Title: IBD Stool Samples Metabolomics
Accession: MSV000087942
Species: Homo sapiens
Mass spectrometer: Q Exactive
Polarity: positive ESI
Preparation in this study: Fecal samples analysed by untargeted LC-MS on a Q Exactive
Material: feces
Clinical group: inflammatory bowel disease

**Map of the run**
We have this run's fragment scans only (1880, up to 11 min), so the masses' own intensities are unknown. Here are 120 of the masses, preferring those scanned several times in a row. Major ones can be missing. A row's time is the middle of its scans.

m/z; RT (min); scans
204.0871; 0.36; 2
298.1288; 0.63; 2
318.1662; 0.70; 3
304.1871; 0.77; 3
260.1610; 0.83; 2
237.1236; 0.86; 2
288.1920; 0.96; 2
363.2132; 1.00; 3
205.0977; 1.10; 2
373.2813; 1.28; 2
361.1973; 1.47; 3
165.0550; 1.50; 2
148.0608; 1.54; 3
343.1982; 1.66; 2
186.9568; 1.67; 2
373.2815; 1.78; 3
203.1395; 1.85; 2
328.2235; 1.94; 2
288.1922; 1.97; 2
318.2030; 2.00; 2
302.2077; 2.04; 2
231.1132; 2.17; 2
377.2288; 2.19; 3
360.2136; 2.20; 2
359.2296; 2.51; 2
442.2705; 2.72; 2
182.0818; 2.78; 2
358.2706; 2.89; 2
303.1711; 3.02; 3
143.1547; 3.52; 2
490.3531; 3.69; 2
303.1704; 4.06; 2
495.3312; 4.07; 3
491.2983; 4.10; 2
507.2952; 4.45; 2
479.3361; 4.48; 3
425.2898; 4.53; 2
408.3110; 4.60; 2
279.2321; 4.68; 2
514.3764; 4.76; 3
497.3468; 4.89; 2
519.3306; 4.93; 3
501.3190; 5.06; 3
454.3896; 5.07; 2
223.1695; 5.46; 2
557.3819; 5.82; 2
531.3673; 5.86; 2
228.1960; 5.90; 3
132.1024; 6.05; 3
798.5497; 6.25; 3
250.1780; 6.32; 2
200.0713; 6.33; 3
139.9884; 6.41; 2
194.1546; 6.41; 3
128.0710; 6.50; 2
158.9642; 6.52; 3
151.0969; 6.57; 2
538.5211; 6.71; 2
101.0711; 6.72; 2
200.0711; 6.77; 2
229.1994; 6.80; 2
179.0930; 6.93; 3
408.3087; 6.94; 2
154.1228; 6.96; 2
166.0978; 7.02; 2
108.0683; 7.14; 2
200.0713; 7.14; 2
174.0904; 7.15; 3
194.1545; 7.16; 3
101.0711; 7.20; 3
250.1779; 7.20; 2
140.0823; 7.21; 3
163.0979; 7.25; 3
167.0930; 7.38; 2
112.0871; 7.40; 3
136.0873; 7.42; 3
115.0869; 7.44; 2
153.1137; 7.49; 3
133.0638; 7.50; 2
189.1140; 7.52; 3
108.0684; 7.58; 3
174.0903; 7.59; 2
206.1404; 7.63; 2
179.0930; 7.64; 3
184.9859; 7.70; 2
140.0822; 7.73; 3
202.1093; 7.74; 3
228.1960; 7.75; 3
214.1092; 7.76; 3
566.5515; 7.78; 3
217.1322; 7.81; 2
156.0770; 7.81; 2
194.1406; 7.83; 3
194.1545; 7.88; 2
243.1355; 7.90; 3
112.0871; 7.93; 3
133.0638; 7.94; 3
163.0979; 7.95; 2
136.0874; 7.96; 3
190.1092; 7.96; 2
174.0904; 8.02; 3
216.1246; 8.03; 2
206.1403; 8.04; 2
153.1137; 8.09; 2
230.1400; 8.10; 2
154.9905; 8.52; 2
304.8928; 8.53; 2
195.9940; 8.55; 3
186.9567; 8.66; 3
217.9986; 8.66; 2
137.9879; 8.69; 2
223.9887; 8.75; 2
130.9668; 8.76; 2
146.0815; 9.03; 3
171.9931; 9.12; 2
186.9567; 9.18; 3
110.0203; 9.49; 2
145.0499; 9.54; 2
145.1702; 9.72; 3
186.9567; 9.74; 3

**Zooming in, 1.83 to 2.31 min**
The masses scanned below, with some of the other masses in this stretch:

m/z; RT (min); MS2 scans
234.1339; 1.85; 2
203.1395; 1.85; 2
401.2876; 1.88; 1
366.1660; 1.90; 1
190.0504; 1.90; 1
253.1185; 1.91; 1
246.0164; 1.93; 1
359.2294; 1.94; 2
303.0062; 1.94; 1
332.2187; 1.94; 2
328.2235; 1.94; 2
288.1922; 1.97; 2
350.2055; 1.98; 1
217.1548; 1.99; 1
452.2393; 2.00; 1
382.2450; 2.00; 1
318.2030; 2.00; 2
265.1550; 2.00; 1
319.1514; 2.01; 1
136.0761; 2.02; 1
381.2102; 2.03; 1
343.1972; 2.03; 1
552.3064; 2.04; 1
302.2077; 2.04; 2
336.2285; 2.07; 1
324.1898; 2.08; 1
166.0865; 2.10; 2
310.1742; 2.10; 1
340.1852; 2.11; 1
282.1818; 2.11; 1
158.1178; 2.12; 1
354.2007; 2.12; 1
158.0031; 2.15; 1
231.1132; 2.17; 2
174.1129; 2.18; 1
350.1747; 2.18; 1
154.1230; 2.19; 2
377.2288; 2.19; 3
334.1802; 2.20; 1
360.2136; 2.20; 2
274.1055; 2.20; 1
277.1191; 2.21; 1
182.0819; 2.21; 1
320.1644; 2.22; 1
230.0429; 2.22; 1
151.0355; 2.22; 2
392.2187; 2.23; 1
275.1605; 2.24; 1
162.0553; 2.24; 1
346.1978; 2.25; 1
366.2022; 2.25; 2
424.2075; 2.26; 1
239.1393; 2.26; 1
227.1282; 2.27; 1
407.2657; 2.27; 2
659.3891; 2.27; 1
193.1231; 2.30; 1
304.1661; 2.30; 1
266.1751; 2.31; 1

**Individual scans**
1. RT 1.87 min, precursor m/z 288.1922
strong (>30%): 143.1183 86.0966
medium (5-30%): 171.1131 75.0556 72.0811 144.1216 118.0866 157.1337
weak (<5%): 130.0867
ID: Assigned product ions: 171.1131 C8H15N2O2+, 143.1183 C7H15N2O+, 86.0966 C5H12N+. C13H26N3O4+; most likely C13H25N3O4 as [M+H]+. No structure assigned.
Chance of each structure for C13H25N3O4 [M+H]+: 0.23 Gly-Ile-Val, CCC(C)C(NC(=O)CN)C(=O)NC(C(=O)O)C(C)C | 0.07 Gly-Leu-Val, CC(C)CC(NC(=O)CN)C(=O)NC(C(=O)O)C(C)C | 0.70 none of these

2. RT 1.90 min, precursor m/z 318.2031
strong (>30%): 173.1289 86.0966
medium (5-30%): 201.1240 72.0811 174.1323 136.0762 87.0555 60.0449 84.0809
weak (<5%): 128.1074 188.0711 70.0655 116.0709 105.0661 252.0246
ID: Fragments: 201.1240 C9H17N2O3+, 173.1289 C8H17N2O2+, 136.0762 C8H10NO+, 87.0555 C3H7N2O+, 86.0966 C5H12N+, 72.0811 C4H10N+. C14H28N3O5+; most likely C14H27N3O5 as [M+H]+. No structure assigned. Class: Carboxylic acids and derivatives.
Chance of each structure for C14H27N3O5 [M+H]+: 0.35 Ser-Ile-Val, CCC(C)C(NC(=O)C(N)CO)C(=O)NC(C(=O)O)C(C)C | 0.11 Ser-Leu-Val, CC(C)CC(NC(=O)C(N)CO)C(=O)NC(C(=O)O)C(C)C | 0.54 none of these

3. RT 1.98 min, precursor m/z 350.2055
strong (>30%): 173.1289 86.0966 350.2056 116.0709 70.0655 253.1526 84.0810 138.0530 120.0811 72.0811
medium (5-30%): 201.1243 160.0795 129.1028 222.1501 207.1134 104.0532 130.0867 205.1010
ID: C16H29N3NaO4+; most likely C16H29N3O4 as [M+Na]+. No structure assigned.

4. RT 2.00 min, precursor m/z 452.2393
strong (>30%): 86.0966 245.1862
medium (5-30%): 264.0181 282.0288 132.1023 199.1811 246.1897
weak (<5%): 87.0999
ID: Small ions: 132.1023 C6H14NO2+, 86.0966 C5H12N+. Candidate ion formulas, none certain: C22H34N3O7+ 0.30.

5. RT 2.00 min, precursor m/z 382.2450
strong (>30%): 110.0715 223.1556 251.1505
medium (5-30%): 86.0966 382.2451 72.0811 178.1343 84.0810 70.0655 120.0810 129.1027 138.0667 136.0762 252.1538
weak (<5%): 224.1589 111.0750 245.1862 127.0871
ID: Tentatively CCC(C)C(NC(=O)C(Cc1cnc[nH]1)NC(=O)C(N)CC(C)C)C(=O)O or a related isomer (C18H31N5O4, [M+H]+).

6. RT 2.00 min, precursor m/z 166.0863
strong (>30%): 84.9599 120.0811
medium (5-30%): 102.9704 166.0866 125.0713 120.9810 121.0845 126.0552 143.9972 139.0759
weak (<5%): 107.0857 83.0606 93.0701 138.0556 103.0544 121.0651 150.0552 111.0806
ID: Mass differences fit CH2O2 to 120.0811. Assigned ions: 126.0552 C6H8NO2+, 120.0811 C8H10N+. Composition C9H12NO2+; not identified further. May be an in-source fragment. Some main peaks are unassigned, so the spectrum may be mixed.

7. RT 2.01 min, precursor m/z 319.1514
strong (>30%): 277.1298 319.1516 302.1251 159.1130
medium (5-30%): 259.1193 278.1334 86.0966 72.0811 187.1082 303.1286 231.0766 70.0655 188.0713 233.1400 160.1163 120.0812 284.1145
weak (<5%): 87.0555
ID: Mass differences fit NH3 to 302.1251. Ion formula probably C14H19N6O3+. A better scan would help confirm this.

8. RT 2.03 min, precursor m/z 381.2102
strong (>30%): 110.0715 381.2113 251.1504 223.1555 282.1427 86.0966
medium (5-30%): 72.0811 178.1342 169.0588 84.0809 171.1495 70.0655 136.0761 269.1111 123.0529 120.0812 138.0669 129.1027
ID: C16H30N4NaO5+; most likely C16H30N4O5 as [M+Na]+. No structure assigned. A better scan would help confirm this.

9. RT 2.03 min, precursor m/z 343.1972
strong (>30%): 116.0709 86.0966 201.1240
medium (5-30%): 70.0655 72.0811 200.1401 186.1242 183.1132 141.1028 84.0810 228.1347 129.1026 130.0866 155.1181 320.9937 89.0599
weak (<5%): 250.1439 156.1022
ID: C15H27N4O5+; most likely C15H26N4O5 as [M+H]+. No structure assigned.

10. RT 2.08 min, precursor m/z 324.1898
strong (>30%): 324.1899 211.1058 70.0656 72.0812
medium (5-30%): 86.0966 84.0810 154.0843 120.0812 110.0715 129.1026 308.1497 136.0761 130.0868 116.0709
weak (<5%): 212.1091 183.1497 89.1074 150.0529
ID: Peaks explained: 211.1058 C8H16N2NaO3+, 70.0656 C4H8N+. C14H27N3NaO4+; most likely C14H27N3O4 as [M+Na]+. No structure assigned.

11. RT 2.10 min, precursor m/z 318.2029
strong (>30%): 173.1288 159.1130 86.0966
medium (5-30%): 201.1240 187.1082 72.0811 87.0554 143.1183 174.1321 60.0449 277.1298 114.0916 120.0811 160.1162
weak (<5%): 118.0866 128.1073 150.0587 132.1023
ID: C14H28N3O5+; most likely C14H27N3O5 as [M+H]+. No structure assigned.
Chance of each structure for C14H27N3O5 [M+H]+: 0.20 Ser-Val-Ile, CCC(C)C(NC(=O)C(NC(=O)C(N)CO)C(C)C)C(=O)O | 0.15 Ser-Val-Leu, CC(C)CC(NC(=O)C(NC(=O)C(N)CO)C(C)C)C(=O)O | 0.07 Ser-Leu-Val, CC(C)CC(NC(=O)C(N)CO)C(=O)NC(C(=O)O)C(C)C | 0.58 none of these

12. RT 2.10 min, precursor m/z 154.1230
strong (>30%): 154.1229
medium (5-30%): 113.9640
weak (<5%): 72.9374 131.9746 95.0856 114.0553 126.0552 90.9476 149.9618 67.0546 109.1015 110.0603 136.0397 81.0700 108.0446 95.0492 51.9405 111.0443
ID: Likely inorganic or metal-containing ion.

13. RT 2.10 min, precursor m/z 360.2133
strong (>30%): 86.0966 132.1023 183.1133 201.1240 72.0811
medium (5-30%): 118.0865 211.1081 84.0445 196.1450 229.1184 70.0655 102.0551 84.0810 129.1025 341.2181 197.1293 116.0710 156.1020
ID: Tentatively Glu-Val-Ile, CCC(C)C(NC(=O)C(NC(=O)C(N)CCC(=O)O)C(C)C)C(=O)O or a related isomer (C16H29N3O6, [M+H]+).
Chance of each structure for C16H29N3O6 [M+H]+: 0.25 Glu-Val-Ile, CCC(C)C(NC(=O)C(NC(=O)C(N)CCC(=O)O)C(C)C)C(=O)O | 0.13 Glu-Val-Leu, CC(C)CC(NC(=O)C(NC(=O)C(N)CCC(=O)O)C(C)C)C(=O)O | 0.62 none of these

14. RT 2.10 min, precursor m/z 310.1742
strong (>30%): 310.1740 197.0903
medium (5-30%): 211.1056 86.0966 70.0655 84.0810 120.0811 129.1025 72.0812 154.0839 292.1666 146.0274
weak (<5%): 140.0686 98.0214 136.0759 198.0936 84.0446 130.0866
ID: C13H25N3NaO4+; most likely C13H25N3O4 as [M+Na]+. No structure assigned.
Chance of each structure for C13H25N3O4 [M+Na]+: 0.13 Ile-Gly-Val, CCC(C)C(N)C(=O)NCC(=O)NC(C(=O)O)C(C)C | 0.87 none of these

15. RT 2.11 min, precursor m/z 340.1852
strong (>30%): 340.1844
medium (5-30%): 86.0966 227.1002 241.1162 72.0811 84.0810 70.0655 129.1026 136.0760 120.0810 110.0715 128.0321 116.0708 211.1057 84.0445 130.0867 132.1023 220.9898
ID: Ion formula probably C14H27N3NaO5+. A better scan would help confirm this.

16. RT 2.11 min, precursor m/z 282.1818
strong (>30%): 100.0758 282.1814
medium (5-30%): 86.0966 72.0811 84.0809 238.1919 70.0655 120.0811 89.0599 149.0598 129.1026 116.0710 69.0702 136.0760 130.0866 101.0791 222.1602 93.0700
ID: Mass differences fit CO2 to 238.1919. Ion formula probably C14H24N3O3+. This ion alone may not settle the call.

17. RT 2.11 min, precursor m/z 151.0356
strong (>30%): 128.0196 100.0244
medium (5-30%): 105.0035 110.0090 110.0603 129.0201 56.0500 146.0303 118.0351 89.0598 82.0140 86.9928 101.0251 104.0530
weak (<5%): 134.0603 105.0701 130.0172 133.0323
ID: Reads as magnesium adduct ion (MgC5H7N2O2+).

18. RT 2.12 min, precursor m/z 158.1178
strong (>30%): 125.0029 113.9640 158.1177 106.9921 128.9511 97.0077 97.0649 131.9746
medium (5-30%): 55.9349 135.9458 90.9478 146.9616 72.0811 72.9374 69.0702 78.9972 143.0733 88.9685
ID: C8H16NO2+; most likely C8H15NO2 as [M+H]+. No structure assigned. Some main peaks are unassigned, so the spectrum may be mixed.

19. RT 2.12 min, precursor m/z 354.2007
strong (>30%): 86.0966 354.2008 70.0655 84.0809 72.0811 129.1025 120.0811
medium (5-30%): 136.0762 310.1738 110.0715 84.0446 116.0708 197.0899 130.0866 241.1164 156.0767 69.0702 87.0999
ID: Assigned ions: 129.1025 C6H13N2O+, 120.0811 C8H10N+, 86.0966 C5H12N+, 84.0809 C5H10N+, 72.0811 C4H10N+, 70.0655 C4H8N+. C15H29N3NaO5+; most likely C15H29N3O5 as [M+Na]+. No structure assigned.

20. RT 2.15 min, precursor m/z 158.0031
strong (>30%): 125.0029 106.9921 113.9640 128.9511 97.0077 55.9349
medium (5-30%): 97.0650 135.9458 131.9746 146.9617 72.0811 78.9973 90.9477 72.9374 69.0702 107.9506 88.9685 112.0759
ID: Reads as iron adduct ion (FeC5H10O2+). A better scan would help confirm this.

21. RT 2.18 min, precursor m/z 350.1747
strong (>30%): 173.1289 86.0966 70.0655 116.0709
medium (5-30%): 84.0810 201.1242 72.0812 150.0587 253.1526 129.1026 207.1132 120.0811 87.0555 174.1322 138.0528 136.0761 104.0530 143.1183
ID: C14H28N3O5S+; most likely C14H27N3O5S as [M+H]+. No structure assigned. Class: Carboxylic acids and derivatives.

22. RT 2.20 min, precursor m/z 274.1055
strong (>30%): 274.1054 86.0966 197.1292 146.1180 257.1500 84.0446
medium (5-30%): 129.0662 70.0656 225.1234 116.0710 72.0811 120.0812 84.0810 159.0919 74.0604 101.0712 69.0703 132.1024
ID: Composition C13H17NNaO4+; not identified further. This ion alone may not settle the call.

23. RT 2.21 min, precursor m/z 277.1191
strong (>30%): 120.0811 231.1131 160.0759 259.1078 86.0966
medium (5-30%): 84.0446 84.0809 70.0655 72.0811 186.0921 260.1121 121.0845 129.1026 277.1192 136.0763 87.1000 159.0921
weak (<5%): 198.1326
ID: Mass differences fit H2O to 259.1078, CH2O2 to 231.1131. Tentatively 3-(5-benzyl-3,6-dioxopiperazin-2-yl)propanoic acid, O=C(O)CCC1NC(=O)C(Cc2ccccc2)NC1=O or a related isomer (C14H16N2O4, [M+H]+).

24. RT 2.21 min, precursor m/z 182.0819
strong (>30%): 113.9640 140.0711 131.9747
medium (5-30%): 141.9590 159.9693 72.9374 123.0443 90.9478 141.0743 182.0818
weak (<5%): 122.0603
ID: Mass differences fit C2H2O to 140.0711. Assigned product ions: 140.0711 C7H10NO2+, 123.0443 C7H7O2+. C9H12NO3+; most likely C9H11NO3 as [M+H]+. No structure assigned. Some main peaks are unassigned, so the spectrum may be mixed.

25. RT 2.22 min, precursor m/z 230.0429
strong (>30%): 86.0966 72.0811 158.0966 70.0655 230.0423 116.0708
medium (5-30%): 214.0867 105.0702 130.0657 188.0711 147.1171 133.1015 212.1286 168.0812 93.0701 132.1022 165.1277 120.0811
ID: Ion formula probably C10H9NNaO4+. This ion alone may not settle the call. Some main peaks are unassigned, so the spectrum may be mixed.

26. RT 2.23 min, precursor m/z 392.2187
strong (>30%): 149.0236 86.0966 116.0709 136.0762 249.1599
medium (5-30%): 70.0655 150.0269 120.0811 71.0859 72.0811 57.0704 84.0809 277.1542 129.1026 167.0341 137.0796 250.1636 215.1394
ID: Tentatively Leu-Tyr-Pro, CC(C)CC(N)C(=O)NC(Cc1ccc(O)cc1)C(=O)N1CCCC1C(=O)O or a related isomer (C20H29N3O5, [M+H]+).

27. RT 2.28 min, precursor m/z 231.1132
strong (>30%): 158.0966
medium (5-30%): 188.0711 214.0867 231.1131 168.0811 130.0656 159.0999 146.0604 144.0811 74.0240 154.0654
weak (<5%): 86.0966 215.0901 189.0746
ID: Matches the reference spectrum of Tetrahydroharman-3-carboxylic acid. Formula C13H14N2O2, ion [M+H]+, structure CC1NC(C(=O)O)Cc2c1[nH]c1ccccc21.

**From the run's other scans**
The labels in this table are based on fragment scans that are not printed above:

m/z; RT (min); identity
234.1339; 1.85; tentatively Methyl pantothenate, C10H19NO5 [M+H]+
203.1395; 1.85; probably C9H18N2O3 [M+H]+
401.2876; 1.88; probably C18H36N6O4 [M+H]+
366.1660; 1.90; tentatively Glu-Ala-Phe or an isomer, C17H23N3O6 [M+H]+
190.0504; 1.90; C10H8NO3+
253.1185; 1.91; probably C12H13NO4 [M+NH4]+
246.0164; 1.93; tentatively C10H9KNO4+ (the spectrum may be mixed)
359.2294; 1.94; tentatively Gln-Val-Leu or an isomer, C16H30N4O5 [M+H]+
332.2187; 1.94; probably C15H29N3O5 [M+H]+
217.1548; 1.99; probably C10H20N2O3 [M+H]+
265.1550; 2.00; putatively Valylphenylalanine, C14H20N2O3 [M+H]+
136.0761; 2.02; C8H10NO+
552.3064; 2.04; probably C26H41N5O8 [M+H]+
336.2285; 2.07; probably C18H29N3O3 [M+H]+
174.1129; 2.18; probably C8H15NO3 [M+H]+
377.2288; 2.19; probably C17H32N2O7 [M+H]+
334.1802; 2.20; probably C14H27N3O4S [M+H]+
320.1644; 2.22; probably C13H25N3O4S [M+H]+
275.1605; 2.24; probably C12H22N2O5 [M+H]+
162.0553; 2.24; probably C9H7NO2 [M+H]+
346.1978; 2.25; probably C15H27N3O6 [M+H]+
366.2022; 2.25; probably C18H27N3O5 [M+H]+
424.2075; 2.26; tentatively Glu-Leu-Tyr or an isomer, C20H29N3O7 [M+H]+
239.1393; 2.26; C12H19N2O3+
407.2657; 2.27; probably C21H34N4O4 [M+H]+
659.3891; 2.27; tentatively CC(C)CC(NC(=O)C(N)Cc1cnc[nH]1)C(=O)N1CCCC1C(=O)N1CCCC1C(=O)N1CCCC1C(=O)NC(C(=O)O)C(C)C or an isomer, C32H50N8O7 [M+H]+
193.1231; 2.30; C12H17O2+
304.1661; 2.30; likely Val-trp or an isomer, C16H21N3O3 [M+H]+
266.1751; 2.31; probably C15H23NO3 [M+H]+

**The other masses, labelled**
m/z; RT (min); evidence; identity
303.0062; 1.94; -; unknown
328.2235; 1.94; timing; probably [M+H]+ of the molecule that gives 350.2055 (C16H29N3O4)
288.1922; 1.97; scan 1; probably C13H25N3O4 [M+H]+
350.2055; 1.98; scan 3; probably C16H29N3O4 [M+Na]+
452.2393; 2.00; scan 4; unknown
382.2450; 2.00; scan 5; tentatively CCC(C)C(NC(=O)C(Cc1cnc[nH]1)NC(=O)C(N)CC(C)C)C(=O)O or an isomer, C18H31N5O4 [M+H]+
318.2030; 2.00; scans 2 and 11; probably C14H27N3O5 [M+H]+
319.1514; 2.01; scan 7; tentatively C14H19N6O3+
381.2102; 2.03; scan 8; probably C16H30N4O5 [M+Na]+
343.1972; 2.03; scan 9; probably C15H26N4O5 [M+H]+
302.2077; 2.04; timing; probably [M+H]+ of the molecule that gives 324.1898 (C14H27N3O4)
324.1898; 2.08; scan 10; probably C14H27N3O4 [M+Na]+
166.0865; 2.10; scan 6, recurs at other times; probably C9H12NO2+ (the spectrum may be mixed) (perhaps background, or a peak's tail)
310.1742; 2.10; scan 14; probably C13H25N3O4 [M+Na]+
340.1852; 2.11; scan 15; tentatively C14H27N3NaO5+
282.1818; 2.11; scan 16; tentatively C14H24N3O3+
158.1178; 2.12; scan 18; probably C8H15NO2 [M+H]+ (the spectrum may be mixed)
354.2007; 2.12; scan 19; probably C15H29N3O5 [M+Na]+
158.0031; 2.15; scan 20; probably an iron adduct ion
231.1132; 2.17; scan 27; putatively Tetrahydroharman-3-carboxylic acid, C13H14N2O2 [M+H]+
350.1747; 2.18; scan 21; probably C14H27N3O5S [M+H]+
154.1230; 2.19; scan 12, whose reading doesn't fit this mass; unknown
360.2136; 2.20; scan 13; tentatively Glu-Val-Ile or an isomer, C16H29N3O6 [M+H]+
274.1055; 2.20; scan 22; probably C13H17NNaO4+
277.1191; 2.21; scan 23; tentatively 3-(5-benzyl-3,6-dioxopiperazin-2-yl)propanoic acid or an isomer, C14H16N2O4 [M+H]+
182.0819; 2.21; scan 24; probably C9H11NO3 [M+H]+ (the spectrum may be mixed)
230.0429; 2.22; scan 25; tentatively C10H9NNaO4+ (the spectrum may be mixed)
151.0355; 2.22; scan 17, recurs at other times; probably a magnesium adduct ion (perhaps background, or a peak's tail)
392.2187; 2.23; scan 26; tentatively Leu-Tyr-Pro or an isomer, C20H29N3O5 [M+H]+
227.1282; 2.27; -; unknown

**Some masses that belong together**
- At 1.98 min, 2 masses probably come from one molecule, C16H29N3O4: 350.2055 [M+Na]+ and 328.2235 [M+H]+.
- At 2.08 min, 2 masses probably come from one molecule, C14H27N3O4: 324.1898 [M+Na]+ and 302.2077 [M+H]+.